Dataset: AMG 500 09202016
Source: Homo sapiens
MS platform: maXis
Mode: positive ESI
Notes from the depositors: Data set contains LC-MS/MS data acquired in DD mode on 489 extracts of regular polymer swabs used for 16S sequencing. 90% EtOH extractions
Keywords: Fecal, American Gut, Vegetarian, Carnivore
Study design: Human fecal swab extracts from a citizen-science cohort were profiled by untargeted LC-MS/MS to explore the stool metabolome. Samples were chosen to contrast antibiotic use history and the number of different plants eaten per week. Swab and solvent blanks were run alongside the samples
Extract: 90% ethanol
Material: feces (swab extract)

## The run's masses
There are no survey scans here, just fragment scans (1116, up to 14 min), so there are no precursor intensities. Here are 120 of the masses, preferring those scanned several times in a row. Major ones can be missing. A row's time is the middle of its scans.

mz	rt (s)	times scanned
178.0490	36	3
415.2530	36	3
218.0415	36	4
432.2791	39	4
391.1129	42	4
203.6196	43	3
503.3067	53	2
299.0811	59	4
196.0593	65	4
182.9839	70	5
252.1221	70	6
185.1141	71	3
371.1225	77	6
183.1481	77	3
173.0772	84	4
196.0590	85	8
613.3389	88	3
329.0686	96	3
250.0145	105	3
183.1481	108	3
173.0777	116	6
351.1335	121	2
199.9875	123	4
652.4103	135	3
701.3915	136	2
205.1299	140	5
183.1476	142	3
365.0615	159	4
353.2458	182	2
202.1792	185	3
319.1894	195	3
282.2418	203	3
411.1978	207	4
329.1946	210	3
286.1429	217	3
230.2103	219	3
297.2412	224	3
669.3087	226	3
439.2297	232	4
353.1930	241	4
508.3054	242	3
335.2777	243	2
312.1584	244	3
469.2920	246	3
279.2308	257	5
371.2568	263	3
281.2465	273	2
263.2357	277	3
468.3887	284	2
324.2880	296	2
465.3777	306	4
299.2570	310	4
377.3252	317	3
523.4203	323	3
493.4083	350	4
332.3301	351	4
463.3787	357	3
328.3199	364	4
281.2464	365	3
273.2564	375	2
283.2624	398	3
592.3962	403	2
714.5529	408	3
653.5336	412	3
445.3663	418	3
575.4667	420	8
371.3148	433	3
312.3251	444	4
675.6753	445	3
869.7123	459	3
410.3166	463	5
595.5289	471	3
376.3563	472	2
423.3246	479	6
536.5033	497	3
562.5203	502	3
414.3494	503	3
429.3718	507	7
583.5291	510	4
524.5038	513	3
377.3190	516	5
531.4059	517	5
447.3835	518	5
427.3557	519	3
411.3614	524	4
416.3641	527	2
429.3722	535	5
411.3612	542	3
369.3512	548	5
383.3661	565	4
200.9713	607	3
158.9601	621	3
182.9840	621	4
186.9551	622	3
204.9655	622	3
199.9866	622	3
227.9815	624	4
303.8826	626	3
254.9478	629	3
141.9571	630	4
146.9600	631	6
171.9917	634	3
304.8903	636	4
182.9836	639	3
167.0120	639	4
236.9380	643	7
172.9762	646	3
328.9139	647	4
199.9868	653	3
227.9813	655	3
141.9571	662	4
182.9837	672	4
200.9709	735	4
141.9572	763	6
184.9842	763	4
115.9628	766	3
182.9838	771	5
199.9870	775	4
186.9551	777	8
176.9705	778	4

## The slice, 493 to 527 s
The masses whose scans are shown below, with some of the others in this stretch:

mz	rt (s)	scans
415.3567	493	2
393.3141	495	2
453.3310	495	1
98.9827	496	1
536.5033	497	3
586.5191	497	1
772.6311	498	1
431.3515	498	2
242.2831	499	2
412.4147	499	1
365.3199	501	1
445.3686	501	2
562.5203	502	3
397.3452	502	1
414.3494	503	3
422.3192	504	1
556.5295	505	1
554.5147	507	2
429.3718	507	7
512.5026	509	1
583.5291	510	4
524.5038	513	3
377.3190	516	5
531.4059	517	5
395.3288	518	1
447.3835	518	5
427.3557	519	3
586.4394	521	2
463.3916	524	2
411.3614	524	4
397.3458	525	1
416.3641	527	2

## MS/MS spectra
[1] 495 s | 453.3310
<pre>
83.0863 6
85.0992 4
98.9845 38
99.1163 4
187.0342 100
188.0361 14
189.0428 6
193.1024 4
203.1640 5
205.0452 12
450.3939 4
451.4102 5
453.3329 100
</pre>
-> Best ion formula, uncertain: C28H46NaO3+. This ion alone may not settle the call. Confidence 0.59.
Peak assignments:
- 99.1163 = C7H15+
- 187.0342 = C9H8NaO3+
- 203.1640 = C11H23O3+
- 453.3329 = precursor

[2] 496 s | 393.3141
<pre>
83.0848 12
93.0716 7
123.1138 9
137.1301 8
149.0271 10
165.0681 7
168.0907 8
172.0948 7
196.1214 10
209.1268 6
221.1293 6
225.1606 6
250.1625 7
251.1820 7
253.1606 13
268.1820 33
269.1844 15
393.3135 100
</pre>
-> Best ion formula, uncertain: C28H41O+. A better scan would help confirm this.

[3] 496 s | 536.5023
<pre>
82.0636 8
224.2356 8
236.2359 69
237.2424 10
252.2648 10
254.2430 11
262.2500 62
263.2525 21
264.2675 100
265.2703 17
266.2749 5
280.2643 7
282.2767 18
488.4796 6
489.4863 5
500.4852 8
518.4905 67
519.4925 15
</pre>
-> Level 3: Cer 34:2;O2 | C34H65NO3 | [M+H]+.
Peak assignments:
- 82.0636 = C5H8N+
- 224.2356 = C15H30N+
- 236.2359 = C16H30N+
- 262.2500 = C18H32N+
- 264.2675 = C18H34N+
- 282.2767 = C18H36NO+
- 488.4796 = C33H62NO+ (CH4O2 lost)
- 518.4905 = C34H64NO2+ (H2O lost)

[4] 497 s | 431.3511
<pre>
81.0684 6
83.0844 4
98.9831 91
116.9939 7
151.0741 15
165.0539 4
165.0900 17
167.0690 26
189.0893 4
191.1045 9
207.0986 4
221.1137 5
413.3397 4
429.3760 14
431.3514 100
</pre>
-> Best ion formula, uncertain: C28H47O3+. A better scan would help confirm this.

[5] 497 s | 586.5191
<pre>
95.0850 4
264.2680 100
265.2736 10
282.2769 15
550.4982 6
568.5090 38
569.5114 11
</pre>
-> Likely formula C38H67NO3 ([M+H]+, ion C38H68NO3+). Confidence 0.94. Class: Sphingolipids.
Peak assignments:
- 95.0850 = C7H11+
- 264.2680 = C18H34N+
- 282.2769 = C18H36NO+

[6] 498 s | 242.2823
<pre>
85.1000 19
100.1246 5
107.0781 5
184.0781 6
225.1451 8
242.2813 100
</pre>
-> Ion formula C16H36N+; adduct and structure open. Confidence 0.92. Class: Organonitrogen compounds.
Peak assignments:
- 85.1000 = C6H13+
- 242.2813 = precursor

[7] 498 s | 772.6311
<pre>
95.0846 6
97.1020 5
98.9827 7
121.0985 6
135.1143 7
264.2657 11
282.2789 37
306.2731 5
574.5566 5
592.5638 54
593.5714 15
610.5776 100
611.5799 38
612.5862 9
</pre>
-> Ion formula C44H86NO9+; adduct and structure open. Confidence 0.99. Class: Sphingolipids.
Peak assignments:
- 95.0846 = C7H11+
- 264.2657 = C18H34N+
- 282.2789 = C18H36NO+
- 592.5638 = C38H74NO3+

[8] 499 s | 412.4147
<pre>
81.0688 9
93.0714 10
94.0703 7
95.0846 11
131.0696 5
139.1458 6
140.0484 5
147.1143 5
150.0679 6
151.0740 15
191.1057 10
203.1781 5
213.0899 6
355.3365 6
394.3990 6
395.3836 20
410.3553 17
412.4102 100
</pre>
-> Best ion formula, uncertain: C26H54NO2+. A better scan would help confirm this.

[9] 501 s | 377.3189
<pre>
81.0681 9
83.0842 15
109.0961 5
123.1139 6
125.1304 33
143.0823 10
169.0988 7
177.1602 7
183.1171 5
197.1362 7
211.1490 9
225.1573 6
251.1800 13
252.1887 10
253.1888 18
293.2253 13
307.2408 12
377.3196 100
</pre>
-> Best ion formula, uncertain: C28H41+.

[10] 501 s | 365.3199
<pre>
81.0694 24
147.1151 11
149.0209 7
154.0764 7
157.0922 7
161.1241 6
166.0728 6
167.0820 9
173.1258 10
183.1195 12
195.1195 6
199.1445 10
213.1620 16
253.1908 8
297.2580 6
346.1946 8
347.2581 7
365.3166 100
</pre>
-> Best ion formula, uncertain: C27H41+. A better scan would help confirm this.

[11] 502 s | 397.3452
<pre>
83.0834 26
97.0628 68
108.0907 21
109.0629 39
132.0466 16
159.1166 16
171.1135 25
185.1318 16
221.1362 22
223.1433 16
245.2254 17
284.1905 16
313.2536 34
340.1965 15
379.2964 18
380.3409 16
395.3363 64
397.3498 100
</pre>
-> By mass alone: 159.1166 C12H15+.

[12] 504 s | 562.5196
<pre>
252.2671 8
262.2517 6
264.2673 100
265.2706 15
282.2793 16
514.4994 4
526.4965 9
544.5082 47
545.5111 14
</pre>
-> The fragments point to ceramide: Cer 18:1;O2/18:2, C36H67NO3, [M+H]+. Double-bond positions are not determined.
Peak assignments:
- 252.2671 = C17H34N+
- 262.2517 = C18H32N+
- 264.2673 = C18H34N+
- 526.4965 = C36H64NO+ (2 H2O lost)
- 544.5082 = C36H66NO2+ (H2O lost)

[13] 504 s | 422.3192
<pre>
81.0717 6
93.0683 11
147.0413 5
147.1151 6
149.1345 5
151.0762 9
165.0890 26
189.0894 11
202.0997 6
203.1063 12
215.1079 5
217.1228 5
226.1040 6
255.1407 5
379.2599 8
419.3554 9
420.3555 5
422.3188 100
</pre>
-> By mass alone: 147.1151 C11H15+.

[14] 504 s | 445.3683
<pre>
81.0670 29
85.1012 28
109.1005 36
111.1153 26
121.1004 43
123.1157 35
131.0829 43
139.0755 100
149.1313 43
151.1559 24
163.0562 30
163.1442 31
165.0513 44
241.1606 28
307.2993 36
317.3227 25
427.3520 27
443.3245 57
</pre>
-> By mass alone: 149.1313 C11H17+, 123.1157 C9H15+, 121.1004 C9H13+, 111.1153 C8H15+, 109.1005 C8H13+, 85.1012 C6H13+.

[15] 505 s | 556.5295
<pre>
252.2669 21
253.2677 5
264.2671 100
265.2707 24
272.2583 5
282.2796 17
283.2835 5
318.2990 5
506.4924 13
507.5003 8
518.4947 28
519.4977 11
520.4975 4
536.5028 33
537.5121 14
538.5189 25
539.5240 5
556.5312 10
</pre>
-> A weak lead: Cer 34:0;O3, C34H69NO4, [M+H]+. Confidence 0.57.
Peak assignments:
- 252.2669 = C17H34N+
- 264.2671 = C18H34N+
- 318.2990 = C18H40NO3+
- 506.4924 = C33H64NO2+
- 538.5189 = C34H68NO3+ (H2O lost)
- 556.5312 = precursor

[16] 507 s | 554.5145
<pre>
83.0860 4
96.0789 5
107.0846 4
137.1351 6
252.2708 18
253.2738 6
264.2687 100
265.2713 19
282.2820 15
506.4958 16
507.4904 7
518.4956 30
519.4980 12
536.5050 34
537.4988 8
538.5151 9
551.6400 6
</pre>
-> Ion formula C34H68NO4+; adduct and structure open. A better scan would help confirm this.

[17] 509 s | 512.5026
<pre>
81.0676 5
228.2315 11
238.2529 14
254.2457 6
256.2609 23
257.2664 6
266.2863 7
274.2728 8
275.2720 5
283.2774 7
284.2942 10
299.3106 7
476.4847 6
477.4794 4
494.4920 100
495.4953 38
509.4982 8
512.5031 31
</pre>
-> Likely formula C32H65NO3 ([M+H]+, ion C32H66NO3+). Confidence 0.94. Class: Sphingolipids.
Peak assignments:
- 228.2315 = C14H30NO+
- 254.2457 = C16H32NO+
- 256.2609 = C16H34NO+
- 274.2728 = C16H36NO2+
- 275.2720 = C20H35+
- 284.2942 = C18H38NO+
- 494.4920 = C32H64NO2+ (H2O lost)
- 512.5031 = precursor

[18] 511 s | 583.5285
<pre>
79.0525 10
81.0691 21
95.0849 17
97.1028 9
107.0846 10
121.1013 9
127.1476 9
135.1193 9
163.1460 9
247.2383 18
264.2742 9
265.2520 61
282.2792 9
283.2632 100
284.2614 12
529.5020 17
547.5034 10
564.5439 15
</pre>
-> Best ion formula, uncertain: C36H71O5+.

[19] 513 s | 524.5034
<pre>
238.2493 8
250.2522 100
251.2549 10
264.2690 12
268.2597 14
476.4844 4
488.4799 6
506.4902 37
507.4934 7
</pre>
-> Likely formula C33H65NO3 ([M+H]+, ion C33H66NO3+). Confidence 0.97. Class: Sphingolipids.
Peak assignments:
- 250.2522 = C17H32N+
- 268.2597 = C17H34NO+
- 488.4799 = C33H62NO+ (2 H2O lost)
- 506.4902 = C33H64NO2+ (H2O lost)

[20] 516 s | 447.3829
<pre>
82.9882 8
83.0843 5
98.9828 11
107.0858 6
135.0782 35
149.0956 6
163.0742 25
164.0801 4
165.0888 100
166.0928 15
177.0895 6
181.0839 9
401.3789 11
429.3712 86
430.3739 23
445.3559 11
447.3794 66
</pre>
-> Likely formula C29H50O3 ([M+H]+, ion C29H51O3+). Confidence 0.84. Class: Prenol lipids.
Peak assignments:
- 83.0843 = C6H11+
- 107.0858 = C8H11+
- 149.0956 = C10H13O+
- 163.0742 = C10H11O2+
- 165.0888 = C10H13O2+
- 177.0895 = C11H13O2+
- 181.0839 = C10H13O3+
- 429.3712 = C29H49O2+ (H2O lost)
- 447.3794 = precursor
Structure candidates for C29H50O3 [M+H]+, most likely first:
- 50% Tocopherylquinone, CC1=C(C)C(=O)C(CCC(C)(O)CCCC(C)CCCC(C)CCCC(C)C)=C(C)C1=O
- 6% CC1=C(C)C(=O)C2(CCC(C)CCCC(C)CCCC(C)CCCC(C)C)OC2(C)C1=O
- 6% CC1=C(C)C2=C(CCC(C)(CCCC(C)CCCC(C)CCCC(C)C)O2)C(C)(O)C1=O
- 5% Cc1c(O)c(C)c2c(c1CO)OC(C)(CCCC(C)CCCC(C)CCCC(C)C)CC2
- 4% CC1=C(C)C(C)(O)C(=O)C2=C1OC(C)(CCCC(C)CCCC(C)CCCC(C)C)CC2
- 29% not listed

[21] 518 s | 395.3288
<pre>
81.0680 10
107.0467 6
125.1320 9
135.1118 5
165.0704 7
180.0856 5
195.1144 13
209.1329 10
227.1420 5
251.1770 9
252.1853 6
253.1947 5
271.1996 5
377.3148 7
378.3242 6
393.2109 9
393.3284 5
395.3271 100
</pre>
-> Best ion formula, uncertain: C28H43O+.

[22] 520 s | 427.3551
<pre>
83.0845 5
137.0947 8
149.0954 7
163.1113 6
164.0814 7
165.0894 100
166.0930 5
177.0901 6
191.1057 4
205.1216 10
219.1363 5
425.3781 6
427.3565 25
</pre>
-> Ion formula C29H47O2+; adduct and structure open. Confidence 0.94.
Peak assignments:
- 83.0845 = C6H11+
- 137.0947 = C9H13O+
- 149.0954 = C10H13O+
- 163.1113 = C11H15O+
- 165.0894 = C10H13O2+
- 177.0901 = C11H13O2+
- 191.1057 = C12H15O2+
- 205.1216 = C13H17O2+
- 219.1363 = C14H19O2+
- 427.3565 = precursor

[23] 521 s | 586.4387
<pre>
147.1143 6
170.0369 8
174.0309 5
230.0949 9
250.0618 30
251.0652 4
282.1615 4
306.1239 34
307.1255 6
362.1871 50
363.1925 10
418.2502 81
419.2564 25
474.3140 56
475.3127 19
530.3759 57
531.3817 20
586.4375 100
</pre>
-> Likely formula C36H60NO3P ([M+H]+, ion C36H61NO3P+). Confidence 0.80. Class: Benzene and substituted derivatives.
Peak assignments:
- 174.0309 = C6H9NO3P+
- 230.0949 = C17H12N+
- 362.1871 = C20H29NO3P+
- 418.2502 = C24H37NO3P+
- 586.4375 = precursor
Structure candidates for C36H60NO3P [M+H]+, most likely first:
- 11% CCCCN(CCCC)P(=O)(Oc1ccc(C(C)(C)C)cc1C(C)(C)C)Oc1ccc(C(C)(C)C)cc1C(C)(C)C (in silico)
- 3% CC(C)(C)c1cc(C(C)(C)C)c(OP(N)(=O)Oc2c(C(C)(C)C)cc(C(C)(C)C)cc2C(C)(C)C)c(C(C)(C)C)c1 (in silico)
- 86% not listed

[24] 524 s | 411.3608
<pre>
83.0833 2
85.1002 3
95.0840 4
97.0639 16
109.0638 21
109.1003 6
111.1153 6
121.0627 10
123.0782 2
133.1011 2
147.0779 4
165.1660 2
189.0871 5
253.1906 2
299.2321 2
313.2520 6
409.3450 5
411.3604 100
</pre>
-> Best ion formula, uncertain: C29H47O+. Confidence 0.80. Class: Steroids and steroid derivatives.
Peak assignments:
- 85.1002 = C6H13+
- 95.0840 = C7H11+
- 97.0639 = C6H9O+
- 109.0638 = C7H9O+
- 109.1003 = C8H13+
- 111.1153 = C8H15+
- 133.1011 = C10H13+
- 313.2520 = C22H33O+ (C7H14 lost)
- 411.3604 = precursor
Structure candidates for C29H46O [M+H]+, most likely first:
- 8% Stigmasta-4,22-dien-3-one, CCC(C=CC(C)C1CCC2C3CCC4=CC(=O)CCC4(C)C3CCC12C)C(C)C
- 7% C=C(CCC(C)C1CCC2C3CCC4=CC(=O)CCC4(C)C3CCC12C)C(C)(C)C
- 6% CCC(=CCC(C)C)C(C)C1CCC2C3CCC4=CC(=O)CCC4(C)C3CCC12C
- 5% CC(C)=C(C)CCC(C)C1CCC2C3C(C)CC4=CC(=O)CCC4(C)C3CCC12C
- 4% C=C(C)C(C)(C)CCC(C)C1CCC2C3CCC4=CC(=O)CCC4(C)C3CCC12C
- 70% not listed

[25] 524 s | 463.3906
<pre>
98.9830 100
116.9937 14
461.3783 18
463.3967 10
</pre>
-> Best ion formula, uncertain: C26H56O4P+. Confidence 0.51.
Peak assignments:
- 98.9830 = H4O4P+

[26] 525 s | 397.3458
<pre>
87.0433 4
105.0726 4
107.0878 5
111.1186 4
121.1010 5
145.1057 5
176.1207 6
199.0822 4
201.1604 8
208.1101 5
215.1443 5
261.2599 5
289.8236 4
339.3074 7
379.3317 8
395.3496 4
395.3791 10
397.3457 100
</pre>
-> Best ion formula, uncertain: C28H45O+.

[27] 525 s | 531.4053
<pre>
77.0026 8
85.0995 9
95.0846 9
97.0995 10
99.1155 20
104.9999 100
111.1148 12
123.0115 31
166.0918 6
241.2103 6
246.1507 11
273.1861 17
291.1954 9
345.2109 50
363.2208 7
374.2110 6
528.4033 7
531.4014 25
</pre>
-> Likely formula C30H58O5S ([M+H]+, ion C30H59O5S+). Confidence 0.95.
Peak assignments:
- 85.0995 = C6H13+
- 95.0846 = C7H11+
- 97.0995 = C7H13+
- 99.1155 = C7H15+
- 104.9999 = C3H5O2S+
- 273.1861 = C15H29O2S+
- 291.1954 = C15H31O3S+
- 531.4014 = precursor
Structure candidates for C30H58O5S [M+H]+, most likely first:
- 21% Didodecyl 3,3'-sulphinylbispropionate, CCCCCCCCCCCCOC(=O)CC[S+]([O-])CCC(=O)OCCCCCCCCCCCC
- 12% CCCCCCCCCCCCOC(=O)CCSCCC(=O)OCCCCCCC(O)CCCCC
- 67% not listed

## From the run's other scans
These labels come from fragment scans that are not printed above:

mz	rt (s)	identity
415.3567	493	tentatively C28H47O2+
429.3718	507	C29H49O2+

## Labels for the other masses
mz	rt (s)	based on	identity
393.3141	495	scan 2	tentatively C28H41O+
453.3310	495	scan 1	tentatively C28H46NaO3+
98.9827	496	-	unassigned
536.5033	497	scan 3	Cer 34:2;O2, C34H65NO3 [M+H]+
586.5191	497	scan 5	probably C38H67NO3 [M+H]+
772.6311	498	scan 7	C44H86NO9+
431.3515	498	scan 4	tentatively C28H47O3+
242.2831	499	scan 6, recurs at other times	C16H36N+ (perhaps background, or a peak's tail)
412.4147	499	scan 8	tentatively C26H54NO2+
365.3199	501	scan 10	tentatively C27H41+
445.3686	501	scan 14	unassigned
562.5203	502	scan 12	Cer 18:1;O2/18:2, C36H67NO3 [M+H]+
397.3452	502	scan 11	unassigned
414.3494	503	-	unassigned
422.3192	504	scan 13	unassigned
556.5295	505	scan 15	tentatively Cer 34:0;O3, C34H69NO4 [M+H]+
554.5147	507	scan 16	probably C34H68NO4+
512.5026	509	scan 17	probably C32H65NO3 [M+H]+
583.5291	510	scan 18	tentatively C36H71O5+
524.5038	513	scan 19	probably C33H65NO3 [M+H]+
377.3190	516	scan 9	tentatively C28H41+
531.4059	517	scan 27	probably C30H58O5S [M+H]+
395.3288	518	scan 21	tentatively C28H43O+
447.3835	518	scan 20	probably C29H50O3 [M+H]+
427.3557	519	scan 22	C29H47O2+
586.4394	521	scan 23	probably C36H60NO3P [M+H]+
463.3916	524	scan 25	tentatively C26H56O4P+
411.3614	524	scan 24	tentatively C29H47O+
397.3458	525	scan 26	tentatively C28H45O+
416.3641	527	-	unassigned